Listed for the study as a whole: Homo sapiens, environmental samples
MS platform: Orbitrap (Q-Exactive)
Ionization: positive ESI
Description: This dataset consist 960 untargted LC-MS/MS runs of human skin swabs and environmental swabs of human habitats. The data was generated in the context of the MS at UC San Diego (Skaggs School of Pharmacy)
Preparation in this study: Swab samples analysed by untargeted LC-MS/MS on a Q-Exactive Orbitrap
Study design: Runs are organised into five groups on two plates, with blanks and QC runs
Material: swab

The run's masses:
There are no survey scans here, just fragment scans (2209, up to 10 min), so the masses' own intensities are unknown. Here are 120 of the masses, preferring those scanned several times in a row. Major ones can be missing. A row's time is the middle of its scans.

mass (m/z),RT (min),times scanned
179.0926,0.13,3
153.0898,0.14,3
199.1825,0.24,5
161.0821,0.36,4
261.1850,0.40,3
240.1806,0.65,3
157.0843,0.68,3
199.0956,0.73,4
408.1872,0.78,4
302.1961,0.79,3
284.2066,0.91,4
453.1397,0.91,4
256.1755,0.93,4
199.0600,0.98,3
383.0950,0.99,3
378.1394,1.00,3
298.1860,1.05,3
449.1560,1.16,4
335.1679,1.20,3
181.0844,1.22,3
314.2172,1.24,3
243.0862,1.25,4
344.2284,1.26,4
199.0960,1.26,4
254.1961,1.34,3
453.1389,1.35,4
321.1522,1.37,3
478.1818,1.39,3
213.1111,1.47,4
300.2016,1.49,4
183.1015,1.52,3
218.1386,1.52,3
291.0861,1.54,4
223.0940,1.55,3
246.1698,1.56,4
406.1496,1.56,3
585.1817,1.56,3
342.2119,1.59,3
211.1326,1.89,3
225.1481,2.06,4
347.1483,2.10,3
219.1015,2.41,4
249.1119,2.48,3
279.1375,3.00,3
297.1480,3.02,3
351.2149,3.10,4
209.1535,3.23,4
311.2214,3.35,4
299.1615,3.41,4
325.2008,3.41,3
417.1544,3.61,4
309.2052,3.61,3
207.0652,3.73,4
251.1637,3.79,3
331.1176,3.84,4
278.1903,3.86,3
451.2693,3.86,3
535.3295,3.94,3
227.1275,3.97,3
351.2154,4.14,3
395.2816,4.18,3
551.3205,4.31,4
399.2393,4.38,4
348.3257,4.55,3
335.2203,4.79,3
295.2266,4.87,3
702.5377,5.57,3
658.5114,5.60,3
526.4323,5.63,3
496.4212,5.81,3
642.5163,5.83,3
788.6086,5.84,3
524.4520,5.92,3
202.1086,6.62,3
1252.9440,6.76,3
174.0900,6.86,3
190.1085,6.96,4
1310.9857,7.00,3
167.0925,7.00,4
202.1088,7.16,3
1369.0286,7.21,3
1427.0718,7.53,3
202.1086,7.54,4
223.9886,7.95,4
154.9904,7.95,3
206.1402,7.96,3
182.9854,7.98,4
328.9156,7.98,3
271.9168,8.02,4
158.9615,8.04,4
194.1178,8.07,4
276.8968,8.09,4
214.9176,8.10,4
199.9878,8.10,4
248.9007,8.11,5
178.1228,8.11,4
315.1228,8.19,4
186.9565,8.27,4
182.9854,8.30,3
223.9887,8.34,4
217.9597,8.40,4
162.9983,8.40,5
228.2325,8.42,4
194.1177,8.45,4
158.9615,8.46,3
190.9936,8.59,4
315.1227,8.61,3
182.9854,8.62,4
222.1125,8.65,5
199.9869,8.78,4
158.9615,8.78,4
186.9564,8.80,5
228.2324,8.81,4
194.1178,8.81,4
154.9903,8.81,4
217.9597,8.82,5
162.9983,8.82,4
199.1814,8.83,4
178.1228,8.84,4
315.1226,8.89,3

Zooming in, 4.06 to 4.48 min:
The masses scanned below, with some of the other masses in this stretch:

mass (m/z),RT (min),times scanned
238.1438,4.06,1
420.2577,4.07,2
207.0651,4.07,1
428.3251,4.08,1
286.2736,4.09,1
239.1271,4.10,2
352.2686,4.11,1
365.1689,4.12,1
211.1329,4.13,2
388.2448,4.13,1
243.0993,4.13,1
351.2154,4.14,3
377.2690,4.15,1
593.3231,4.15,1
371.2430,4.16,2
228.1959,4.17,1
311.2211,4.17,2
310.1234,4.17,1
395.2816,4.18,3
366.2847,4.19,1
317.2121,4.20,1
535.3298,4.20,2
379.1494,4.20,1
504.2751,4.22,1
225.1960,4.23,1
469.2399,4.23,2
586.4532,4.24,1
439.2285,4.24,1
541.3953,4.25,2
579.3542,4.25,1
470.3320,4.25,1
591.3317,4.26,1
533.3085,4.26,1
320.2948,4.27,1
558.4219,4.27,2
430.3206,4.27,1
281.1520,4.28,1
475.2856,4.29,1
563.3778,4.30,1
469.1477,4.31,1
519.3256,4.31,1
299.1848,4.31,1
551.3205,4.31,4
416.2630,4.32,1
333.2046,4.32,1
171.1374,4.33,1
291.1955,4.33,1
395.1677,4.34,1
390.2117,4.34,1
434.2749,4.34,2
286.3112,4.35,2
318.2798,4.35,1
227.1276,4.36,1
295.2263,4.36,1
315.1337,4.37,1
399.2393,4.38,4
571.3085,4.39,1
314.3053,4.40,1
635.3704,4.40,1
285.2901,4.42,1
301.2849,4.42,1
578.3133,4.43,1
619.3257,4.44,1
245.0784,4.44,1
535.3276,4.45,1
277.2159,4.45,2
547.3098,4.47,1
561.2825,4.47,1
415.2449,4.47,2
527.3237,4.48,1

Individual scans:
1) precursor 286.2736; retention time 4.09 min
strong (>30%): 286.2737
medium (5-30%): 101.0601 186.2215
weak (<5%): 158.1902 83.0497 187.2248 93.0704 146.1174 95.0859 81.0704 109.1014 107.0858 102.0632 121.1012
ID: Ion formula C17H36NO2+; adduct and structure open. Estimated probability 0.99.
Annotated peaks: 81.0704 C6H9+ | 83.0497 C5H7O+ | 93.0704 C7H9+ | 95.0859 C7H11+ | 101.0601 C5H9O2+ | 107.0858 C8H11+ | 109.1014 C8H13+ | 121.1012 C9H13+ | 146.1174 C7H16NO2+ | 158.1902 C10H24N+ | 186.2215 C12H28N+ | 286.2737 C17H36NO2+ precursor

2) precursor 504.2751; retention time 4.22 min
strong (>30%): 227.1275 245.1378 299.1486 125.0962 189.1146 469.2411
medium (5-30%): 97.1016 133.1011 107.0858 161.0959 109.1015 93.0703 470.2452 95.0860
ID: By mass alone: 133.1011 C10H13+, 125.0962 C8H13O+, 109.1015 C8H13+, 107.0858 C8H11+, 97.1016 C7H13+, 95.0860 C7H11+, 93.0703 C7H9+.

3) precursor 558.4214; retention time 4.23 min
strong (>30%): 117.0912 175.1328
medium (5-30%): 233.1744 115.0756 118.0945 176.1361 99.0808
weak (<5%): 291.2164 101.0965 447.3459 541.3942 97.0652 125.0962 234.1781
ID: [M+NH4]+ of C27H56O10; best candidate, uncertain: PPG (9), CC(O)COC(C)COC(C)COC(C)COC(C)COC(C)COC(C)COC(C)COC(C)CO. Estimated probability 0.67. Likely class: Organooxygen compounds.
Annotated peaks: 99.0808 C6H11O+ | 101.0965 C6H13O+ | 115.0756 C6H11O2+ | 117.0912 C6H13O2+ | 175.1328 C9H19O3+ | 233.1744 C12H25O4+ | 291.2164 C15H31O5+
Structure candidates for C27H56O10 [M+NH4]+, most likely first: PPG (9), CC(O)COC(C)COC(C)COC(C)COC(C)COC(C)COC(C)COC(C)COC(C)CO (67%) | none of these (33%)

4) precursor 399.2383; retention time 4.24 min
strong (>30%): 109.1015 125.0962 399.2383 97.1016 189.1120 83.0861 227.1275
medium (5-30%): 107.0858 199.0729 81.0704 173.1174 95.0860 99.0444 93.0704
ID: Ion C21H35O7+, likely [M+H]+ of C21H34O7; structure open. Estimated probability 0.71.
Annotated peaks: 81.0704 C6H9+ | 83.0861 C6H11+ | 93.0704 C7H9+ | 95.0860 C7H11+ | 97.1016 C7H13+ | 99.0444 C5H7O2+ | 107.0858 C8H11+ | 109.1015 C8H13+ | 125.0962 C8H13O+ | 173.1174 C9H17O3+ | 189.1120 C9H17O4+ | 227.1275 C12H19O4+ | 399.2383 C21H35O7+ precursor

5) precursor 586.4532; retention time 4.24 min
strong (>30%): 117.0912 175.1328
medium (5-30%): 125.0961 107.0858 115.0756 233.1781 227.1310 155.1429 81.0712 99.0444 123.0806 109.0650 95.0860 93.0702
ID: Ion C29H64NO10+, likely [M+NH4]+ of C29H60O10; structure open. Estimated probability 0.78. Likely class: Organooxygen compounds. A better scan would help confirm this.
Annotated peaks: 93.0702 C7H9+ | 95.0860 C7H11+ | 99.0444 C5H7O2+ | 107.0858 C8H11+ | 109.0650 C7H9O+ | 115.0756 C6H11O2+ | 117.0912 C6H13O2+ | 125.0961 C8H13O+ | 155.1429 C10H19O+ | 175.1328 C9H19O3+ | 227.1310 C15H17NO+• | 233.1781 C15H23NO+•
Structure candidates for C29H60O10 [M+NH4]+, most likely first: CCOCC(C)OCC(C)OCC(C)OCC(C)OCC(C)OCC(C)OCC(C)OCC(C)OCC(C)O (28%) | CCOC(C)COC(C)COC(C)COC(C)COC(C)COC(C)COC(C)COC(C)COC(C)CO (22%) | none of these (50%)

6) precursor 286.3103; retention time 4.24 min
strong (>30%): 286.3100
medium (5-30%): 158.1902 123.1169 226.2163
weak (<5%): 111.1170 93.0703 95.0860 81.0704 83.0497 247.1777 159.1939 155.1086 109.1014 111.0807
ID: Best ion formula, uncertain: C18H40NO+. Estimated probability 0.82.
Annotated peaks: 81.0704 C6H9+ | 95.0860 C7H11+ | 109.1014 C8H13+ | 111.1170 C8H15+ | 123.1169 C9H15+ | 158.1902 C10H24N+ | 286.3100 C18H40NO+ precursor

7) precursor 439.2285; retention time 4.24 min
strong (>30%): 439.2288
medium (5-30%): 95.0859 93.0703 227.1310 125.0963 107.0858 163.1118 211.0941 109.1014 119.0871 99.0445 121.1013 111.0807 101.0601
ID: Ion C21H36NaO8+, likely [M+Na]+ of C21H36O8; structure open. A better scan would help confirm this. Estimated probability 0.83.
Annotated peaks: 93.0703 C7H9+ | 95.0859 C7H11+ | 99.0445 C5H7O2+ | 101.0601 C5H9O2+ | 107.0858 C8H11+ | 109.1014 C8H13+ | 111.0807 C7H11O+ | 121.1013 C9H13+ | 125.0963 C8H13O+ | 163.1118 C11H15O+ | 211.0941 C9H16NaO4+ | 439.2288 C21H36NaO8+ precursor

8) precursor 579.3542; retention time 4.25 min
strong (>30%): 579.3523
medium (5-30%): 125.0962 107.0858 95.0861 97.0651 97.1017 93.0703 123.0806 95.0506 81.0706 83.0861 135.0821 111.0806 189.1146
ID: By mass alone: 125.0962 C8H13O+, 111.0806 C7H11O+, 107.0858 C8H11+, 97.1017 C7H13+, 97.0651 C6H9O+, 95.0861 C7H11+, 93.0703 C7H9+, 83.0861 C6H11+. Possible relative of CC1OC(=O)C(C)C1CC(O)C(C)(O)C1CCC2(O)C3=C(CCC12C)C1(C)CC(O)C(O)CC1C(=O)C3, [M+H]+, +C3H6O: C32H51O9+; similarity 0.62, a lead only.

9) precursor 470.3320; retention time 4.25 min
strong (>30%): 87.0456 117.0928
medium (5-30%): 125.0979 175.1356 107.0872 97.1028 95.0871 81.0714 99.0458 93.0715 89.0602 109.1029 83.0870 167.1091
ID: Ion formula C22H48NO9+; adduct and structure open. A better scan would help confirm this. Much of the strong signal is not assigned to this ion.

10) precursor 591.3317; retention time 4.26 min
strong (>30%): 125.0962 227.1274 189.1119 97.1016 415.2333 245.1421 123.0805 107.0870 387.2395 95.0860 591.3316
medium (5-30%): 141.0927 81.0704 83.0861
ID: By mass alone: 125.0962 C8H13O+, 97.1016 C7H13+, 95.0860 C7H11+, 83.0861 C6H11+, 81.0704 C6H9+.

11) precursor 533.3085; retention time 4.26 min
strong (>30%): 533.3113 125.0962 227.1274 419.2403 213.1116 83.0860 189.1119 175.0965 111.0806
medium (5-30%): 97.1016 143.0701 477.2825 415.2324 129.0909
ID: Best ion formula, uncertain: C30H45O8+. The call may need more than this one scan. Estimated probability 0.54.
Annotated peaks: 83.0860 C6H11+ | 97.1016 C7H13+ | 111.0806 C7H11O+ | 125.0962 C8H13O+ | 129.0909 C7H13O2+ | 143.0701 C7H11O3+ | 175.0965 C8H15O4+ | 189.1119 C9H17O4+ | 213.1116 C11H17O4+ | 227.1274 C12H19O4+ | 415.2324 C21H35O8+ | 533.3113 C30H45O8+ precursor

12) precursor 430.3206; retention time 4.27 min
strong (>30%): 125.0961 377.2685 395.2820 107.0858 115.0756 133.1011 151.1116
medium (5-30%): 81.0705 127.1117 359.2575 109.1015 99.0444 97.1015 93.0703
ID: By mass alone: 151.1116 C10H15O+, 133.1011 C10H13+, 127.1117 C8H15O+, 125.0961 C8H13O+, 115.0756 C6H11O2+, 109.1015 C8H13+, 107.0858 C8H11+, 99.0444 C5H7O2+, 97.1015 C7H13+, 93.0703 C7H9+, 81.0705 C6H9+.

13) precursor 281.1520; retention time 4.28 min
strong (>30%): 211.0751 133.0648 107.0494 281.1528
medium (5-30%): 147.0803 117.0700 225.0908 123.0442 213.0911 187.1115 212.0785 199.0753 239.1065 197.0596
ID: Ion C19H21O2+, likely [M+H]+ of C19H20O2; structure open. Estimated probability 0.85.
Annotated peaks: 107.0494 C7H7O+ | 117.0700 C9H9+ | 123.0442 C7H7O2+ | 133.0648 C9H9O+ | 147.0803 C10H11O+ | 187.1115 C13H15O+ (C6H6O lost) | 197.0596 C13H9O2+ (C6H12 lost) | 199.0753 C13H11O2+ (C6H10 lost) | 211.0751 C14H11O2+ (C5H10 lost) | 213.0911 C14H13O2+ (C5H8 lost) | 225.0908 C15H13O2+ (C4H8 lost) | 239.1065 C16H15O2+ (C3H6 lost) | 281.1528 C19H21O2+ precursor
Structure candidates for C19H20O2 [M+H]+, most likely first: Oc1ccc2cc1Oc1ccc(cc1)CCCC=CCC2 (46%) | none of these (54%)

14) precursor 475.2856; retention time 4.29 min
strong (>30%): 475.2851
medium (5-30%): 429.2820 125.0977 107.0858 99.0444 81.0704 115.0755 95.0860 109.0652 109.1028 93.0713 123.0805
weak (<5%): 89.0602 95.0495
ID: Precursor loses CH2O2 to 429.2820. By mass alone: 115.0755 C6H11O2+, 109.0652 C7H9O+, 107.0858 C8H11+, 99.0444 C5H7O2+, 95.0860 C7H11+, 95.0495 C6H7O+, 89.0602 C4H9O2+, 81.0704 C6H9+. Possible markers: 89.0602 (polyethylene glycol unit).

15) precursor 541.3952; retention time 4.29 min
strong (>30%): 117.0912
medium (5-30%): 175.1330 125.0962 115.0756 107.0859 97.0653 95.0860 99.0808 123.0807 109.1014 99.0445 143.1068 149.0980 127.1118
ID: Appears at about the same time as scan 3, and the two masses fit one molecule, C27H56O10, as [M+NH4]+ there and [M+H]+ here. Tentatively PPG (9), CC(O)COC(C)COC(C)COC(C)COC(C)COC(C)COC(C)COC(C)COC(C)CO or a related isomer (C27H56O10, [M+H]+). Estimated probability 0.64.
Annotated peaks: 95.0860 C7H11+ | 97.0653 C6H9O+ | 99.0445 C5H7O2+ | 99.0808 C6H11O+ | 107.0859 C8H11+ | 109.1014 C8H13+ | 115.0756 C6H11O2+ | 117.0912 C6H13O2+ | 125.0962 C8H13O+ | 127.1118 C8H15O+ | 143.1068 C8H15O2+ | 175.1330 C9H19O3+
Structure candidates for C27H56O10 [M+H]+, most likely first: PPG (9), CC(O)COC(C)COC(C)COC(C)COC(C)COC(C)COC(C)COC(C)COC(C)CO (32%) | none of these (68%)

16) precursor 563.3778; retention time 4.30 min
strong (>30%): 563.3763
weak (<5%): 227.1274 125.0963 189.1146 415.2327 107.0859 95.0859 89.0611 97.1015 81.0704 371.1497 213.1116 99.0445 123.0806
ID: Appears at about the same time as scan 3, and the two masses fit one molecule, C27H56O10, as [M+NH4]+ there and [M+Na]+ here. [M+Na]+ of C27H56O10; best candidate, uncertain: PPG (9), CC(O)COC(C)COC(C)COC(C)COC(C)COC(C)COC(C)COC(C)COC(C)CO. Another ion of the same compound would help confirm this. Estimated probability 0.54.
Annotated peaks: 81.0704 C6H9+ | 95.0859 C7H11+ | 97.1015 C7H13+ | 99.0445 C5H7O2+ | 107.0859 C8H11+ | 125.0963 C8H13O+ | 213.1116 C11H17O4+ | 227.1274 C12H19O4+ | 563.3763 C27H56NaO10+ precursor

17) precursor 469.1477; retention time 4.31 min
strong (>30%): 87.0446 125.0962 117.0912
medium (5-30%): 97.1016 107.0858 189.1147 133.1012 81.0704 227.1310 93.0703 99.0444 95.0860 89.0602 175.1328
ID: By mass alone: 133.1012 C10H13+, 125.0962 C8H13O+, 117.0912 C6H13O2+, 107.0858 C8H11+, 99.0444 C5H7O2+, 97.1016 C7H13+, 95.0860 C7H11+, 93.0703 C7H9+, 89.0602 C4H9O2+, 87.0446 C4H7O2+, 81.0704 C6H9+. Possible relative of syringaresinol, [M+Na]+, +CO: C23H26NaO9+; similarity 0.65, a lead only.

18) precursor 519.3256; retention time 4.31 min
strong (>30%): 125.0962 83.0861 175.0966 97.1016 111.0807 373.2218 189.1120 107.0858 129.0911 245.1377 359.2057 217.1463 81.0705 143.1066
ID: By mass alone: 143.1066 C8H15O2+, 129.0911 C7H13O2+, 125.0962 C8H13O+, 111.0807 C7H11O+, 107.0858 C8H11+, 97.1016 C7H13+, 83.0861 C6H11+, 81.0705 C6H9+.

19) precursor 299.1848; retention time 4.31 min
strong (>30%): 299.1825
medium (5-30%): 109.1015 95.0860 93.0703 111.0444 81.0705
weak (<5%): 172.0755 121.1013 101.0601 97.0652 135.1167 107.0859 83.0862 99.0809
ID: Tentative formulas, best first: C16H27O5+, score 0.75. Assuming C16H27O5+: fragments: 135.1167 C10H15+, 121.1013 C9H13+, 111.0444 C6H7O2+, 109.1015 C8H13+, 107.0859 C8H11+, 101.0601 C5H9O2+, 99.0809 C6H11O+, 97.0652 C6H9O+, 95.0860 C7H11+, 93.0703 C7H9+, 83.0862 C6H11+, 81.0705 C6H9+. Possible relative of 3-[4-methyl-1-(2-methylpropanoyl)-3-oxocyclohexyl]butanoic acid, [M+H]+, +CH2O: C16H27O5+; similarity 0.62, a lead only.

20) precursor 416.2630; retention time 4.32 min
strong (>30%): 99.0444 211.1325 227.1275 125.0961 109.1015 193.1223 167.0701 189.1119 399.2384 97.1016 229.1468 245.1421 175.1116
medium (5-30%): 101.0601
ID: Ion C21H38NO7+, likely [M+NH4]+ of C21H34O7; structure open. Estimated probability 0.85.
Annotated peaks: 97.1016 C7H13+ | 99.0444 C5H7O2+ | 101.0601 C5H9O2+ | 109.1015 C8H13+ | 125.0961 C8H13O+ | 167.0701 C9H11O3+ | 175.1116 C12H15O+ | 189.1119 C9H17O4+ | 193.1223 C12H17O2+ | 211.1325 C12H19O3+ | 227.1275 C12H19O4+ | 399.2384 C21H35O7+ (NH3 lost)

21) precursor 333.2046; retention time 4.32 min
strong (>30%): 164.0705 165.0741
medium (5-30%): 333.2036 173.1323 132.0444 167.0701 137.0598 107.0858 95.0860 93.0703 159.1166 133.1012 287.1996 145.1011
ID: Ion formula C20H29O4+; adduct and structure open. A better scan would help confirm this. Much of the strong signal is not assigned to this ion.

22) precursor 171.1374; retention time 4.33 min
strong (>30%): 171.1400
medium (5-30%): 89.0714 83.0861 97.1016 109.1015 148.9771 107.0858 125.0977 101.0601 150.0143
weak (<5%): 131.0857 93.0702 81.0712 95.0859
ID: By mass alone: 109.1015 C8H13+, 101.0601 C5H9O2+, 97.1016 C7H13+, 95.0859 C7H11+, 83.0861 C6H11+.

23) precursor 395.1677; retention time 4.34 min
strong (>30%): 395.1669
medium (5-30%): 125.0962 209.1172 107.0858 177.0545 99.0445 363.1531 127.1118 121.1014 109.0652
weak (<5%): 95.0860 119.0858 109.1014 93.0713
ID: By mass alone: 127.1118 C8H15O+, 125.0962 C8H13O+, 121.1014 C9H13+, 119.0858 C9H11+, 109.1014 C8H13+, 109.0652 C7H9O+, 107.0858 C8H11+, 99.0445 C5H7O2+, 95.0860 C7H11+.

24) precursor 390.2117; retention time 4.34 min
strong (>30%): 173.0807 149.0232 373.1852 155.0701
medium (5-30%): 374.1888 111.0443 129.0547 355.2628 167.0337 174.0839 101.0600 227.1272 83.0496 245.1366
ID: Ion C18H32NO8+, likely [M+NH4]+ of C18H28O8; structure open. Estimated probability 0.92.
Annotated peaks: 83.0496 C5H7O+ | 101.0600 C5H9O2+ | 111.0443 C6H7O2+ | 129.0547 C6H9O3+ | 149.0232 C8H5O3+ | 155.0701 C8H11O3+ | 167.0337 C8H7O4+ | 173.0807 C8H13O4+ | 227.1272 C12H19O4+ | 373.1852 C18H29O8+ (NH3 lost)
Structure candidates for C18H28O8 [M+NH4]+, most likely first: O=C1CCCCC(=O)OCCOC(=O)CCCCC(=O)OCCCCO1 (in silico) (11%) | none of these (89%)

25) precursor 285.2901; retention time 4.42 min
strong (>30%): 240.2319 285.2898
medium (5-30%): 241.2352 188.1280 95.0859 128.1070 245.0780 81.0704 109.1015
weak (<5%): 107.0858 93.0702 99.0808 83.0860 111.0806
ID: Tentatively N-[3-(Dimethylamino)propyl]dodecanamide, CCCCCCCCCCCC(=O)NCCCN(C)C or a related isomer (C17H36N2O, [M+H]+). Estimated probability 0.61.
Annotated peaks: 81.0704 C6H9+ | 93.0702 C7H9+ | 95.0859 C7H11+ | 99.0808 C6H11O+ | 107.0858 C8H11+ | 109.1015 C8H13+ | 128.1070 C7H14NO+ | 240.2319 C15H30NO+ (C2H7N lost) | 285.2898 C17H37N2O+ precursor

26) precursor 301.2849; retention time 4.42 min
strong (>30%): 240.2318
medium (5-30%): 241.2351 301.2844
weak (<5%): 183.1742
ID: [M+H]+ of C17H36N2O2; probably lauramidopropyl dimethylamine oxide, CCCCCCCCCCCC(=O)NCCC[N+](C)(C)[O-] or a near isomer. Estimated probability 0.76. Likely class: Fatty Acyls.
Annotated peaks: 240.2318 C15H30NO+ (C2H7NO lost) | 301.2844 C17H37N2O2+ precursor

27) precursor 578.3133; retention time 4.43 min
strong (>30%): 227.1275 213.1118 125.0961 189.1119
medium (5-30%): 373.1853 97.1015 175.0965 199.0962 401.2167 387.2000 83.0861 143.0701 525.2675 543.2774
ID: Best ion formula, uncertain: C27H48NO12+.
Annotated peaks: 83.0861 C6H11+ | 97.1015 C7H13+ | 125.0961 C8H13O+ | 143.0701 C7H11O3+ | 175.0965 C8H15O4+ | 189.1119 C9H17O4+ | 199.0962 C10H15O4+ | 213.1118 C11H17O4+ | 227.1275 C12H19O4+ | 373.1853 C18H29O8+ | 387.2000 C19H31O8+ | 401.2167 C20H33O8+ | 525.2675 C27H41O10+ (2 H2O + NH3 lost)

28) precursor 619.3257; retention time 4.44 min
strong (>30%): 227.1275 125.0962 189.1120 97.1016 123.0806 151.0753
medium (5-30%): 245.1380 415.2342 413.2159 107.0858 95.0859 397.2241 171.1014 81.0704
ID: Tentative formulas, best first: C37H47O8+, score 0.70. Top candidate: [M+H]+ of C37H46O8. Assuming C37H47O8+: fragments: 415.2342 C21H35O8+, 413.2159 C21H33O8+, 245.1380 C12H21O5+, 227.1275 C12H19O4+, 189.1120 C9H17O4+, 171.1014 C9H15O3+, 151.0753 C9H11O2+, 125.0962 C8H13O+, 107.0858 C8H11+, 97.1016 C7H13+, 95.0859 C7H11+, 81.0704 C6H9+.

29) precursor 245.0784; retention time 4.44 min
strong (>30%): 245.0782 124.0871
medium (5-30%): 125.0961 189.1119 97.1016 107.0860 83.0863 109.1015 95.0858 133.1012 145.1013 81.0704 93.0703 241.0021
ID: Ion formula C12H14NaO4+; adduct and structure open. Another ion of the same compound would help confirm this.

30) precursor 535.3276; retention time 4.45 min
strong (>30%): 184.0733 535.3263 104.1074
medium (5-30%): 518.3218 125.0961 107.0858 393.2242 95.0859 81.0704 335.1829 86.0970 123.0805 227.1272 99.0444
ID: By mass alone: 125.0961 C8H13O+, 107.0858 C8H11+, 104.1074 C5H14NO+, 99.0444 C5H7O2+, 95.0859 C7H11+, 86.0970 C5H12N+, 81.0704 C6H9+. Possible markers: 104.1074 (choline). Tentative formulas, best first: C31H43N4O4+, score 0.20.

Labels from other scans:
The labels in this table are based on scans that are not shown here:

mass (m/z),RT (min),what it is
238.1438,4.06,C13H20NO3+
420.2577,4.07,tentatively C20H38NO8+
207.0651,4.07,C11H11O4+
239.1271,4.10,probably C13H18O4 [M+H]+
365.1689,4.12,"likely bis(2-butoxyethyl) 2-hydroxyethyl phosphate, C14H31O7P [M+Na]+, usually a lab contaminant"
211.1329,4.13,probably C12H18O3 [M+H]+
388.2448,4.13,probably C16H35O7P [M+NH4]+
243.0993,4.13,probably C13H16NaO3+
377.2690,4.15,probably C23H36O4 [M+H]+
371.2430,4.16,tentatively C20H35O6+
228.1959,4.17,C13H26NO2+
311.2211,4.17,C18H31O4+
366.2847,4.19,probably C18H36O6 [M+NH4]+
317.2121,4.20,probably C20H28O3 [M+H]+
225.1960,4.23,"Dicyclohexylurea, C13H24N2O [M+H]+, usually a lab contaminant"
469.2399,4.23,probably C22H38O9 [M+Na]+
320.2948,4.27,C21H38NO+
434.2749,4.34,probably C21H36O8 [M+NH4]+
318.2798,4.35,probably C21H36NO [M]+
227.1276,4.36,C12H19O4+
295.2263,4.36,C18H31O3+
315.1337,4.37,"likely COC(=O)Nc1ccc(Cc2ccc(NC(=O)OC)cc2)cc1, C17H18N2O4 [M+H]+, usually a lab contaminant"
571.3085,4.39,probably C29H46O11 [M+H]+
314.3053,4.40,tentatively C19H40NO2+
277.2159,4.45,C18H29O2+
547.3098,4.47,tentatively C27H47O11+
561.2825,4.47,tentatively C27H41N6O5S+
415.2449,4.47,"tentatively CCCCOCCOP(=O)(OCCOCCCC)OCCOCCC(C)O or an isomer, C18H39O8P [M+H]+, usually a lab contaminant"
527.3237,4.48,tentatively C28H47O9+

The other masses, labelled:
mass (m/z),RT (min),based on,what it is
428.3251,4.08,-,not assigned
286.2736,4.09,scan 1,C17H36NO2+
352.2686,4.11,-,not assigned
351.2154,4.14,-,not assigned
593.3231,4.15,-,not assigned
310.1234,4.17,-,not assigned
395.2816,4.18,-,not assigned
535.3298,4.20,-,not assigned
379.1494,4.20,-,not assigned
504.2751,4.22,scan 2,not assigned
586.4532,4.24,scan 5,probably C29H60O10 [M+NH4]+
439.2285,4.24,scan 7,probably C21H36O8 [M+Na]+
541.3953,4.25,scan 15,"tentatively PPG (9) or an isomer, C27H56O10 [M+H]+, usually a lab contaminant"
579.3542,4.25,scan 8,not assigned
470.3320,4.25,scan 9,probably C22H48NO9+ (the spectrum may be mixed)
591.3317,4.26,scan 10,not assigned
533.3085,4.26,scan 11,tentatively C30H45O8+
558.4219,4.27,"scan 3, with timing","probably [M+NH4]+ of the molecule that gives 541.3953 (tentatively PPG (9) or an isomer), usually a lab contaminant"
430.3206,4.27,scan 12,not assigned
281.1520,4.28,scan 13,probably C19H20O2 [M+H]+
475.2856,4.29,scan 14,not assigned
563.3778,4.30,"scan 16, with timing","probably [M+Na]+ of the molecule that gives 541.3953 (tentatively PPG (9) or an isomer), usually a lab contaminant"
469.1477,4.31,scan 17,not assigned
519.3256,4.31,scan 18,not assigned
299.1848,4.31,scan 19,not assigned
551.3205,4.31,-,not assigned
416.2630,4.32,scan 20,probably C21H34O7 [M+NH4]+
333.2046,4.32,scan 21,probably C20H29O4+ (the spectrum may be mixed)
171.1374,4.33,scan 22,not assigned
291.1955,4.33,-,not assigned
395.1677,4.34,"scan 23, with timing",probably [M+Na]+ of the molecule that gives 390.2117 (C18H28O8)
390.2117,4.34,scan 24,probably C18H28O8 [M+NH4]+
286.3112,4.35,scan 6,tentatively C18H40NO+
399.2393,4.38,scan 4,probably C21H34O7 [M+H]+
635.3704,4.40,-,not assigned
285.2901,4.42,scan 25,"tentatively N-[3-(Dimethylamino)propyl]dodecanamide or an isomer, C17H36N2O [M+H]+, usually a lab contaminant"
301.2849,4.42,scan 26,"likely lauramidopropyl dimethylamine oxide or an isomer, C17H36N2O2 [M+H]+, usually a lab contaminant"
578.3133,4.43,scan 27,tentatively C27H48NO12+
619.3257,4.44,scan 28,not assigned
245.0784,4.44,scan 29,probably C12H14NaO4+
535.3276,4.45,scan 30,not assigned

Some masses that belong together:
- At 4.25 min, 3 masses probably come from one molecule, tentatively PPG (9) or an isomer (C27H56O10), usually a lab contaminant: 541.3953 [M+H]+, 563.3778 [M+Na]+ and 558.4219 [M+NH4]+.
- At 4.34 min, 2 masses probably come from one molecule, C18H28O8: 390.2117 [M+NH4]+ and 395.1677 [M+Na]+.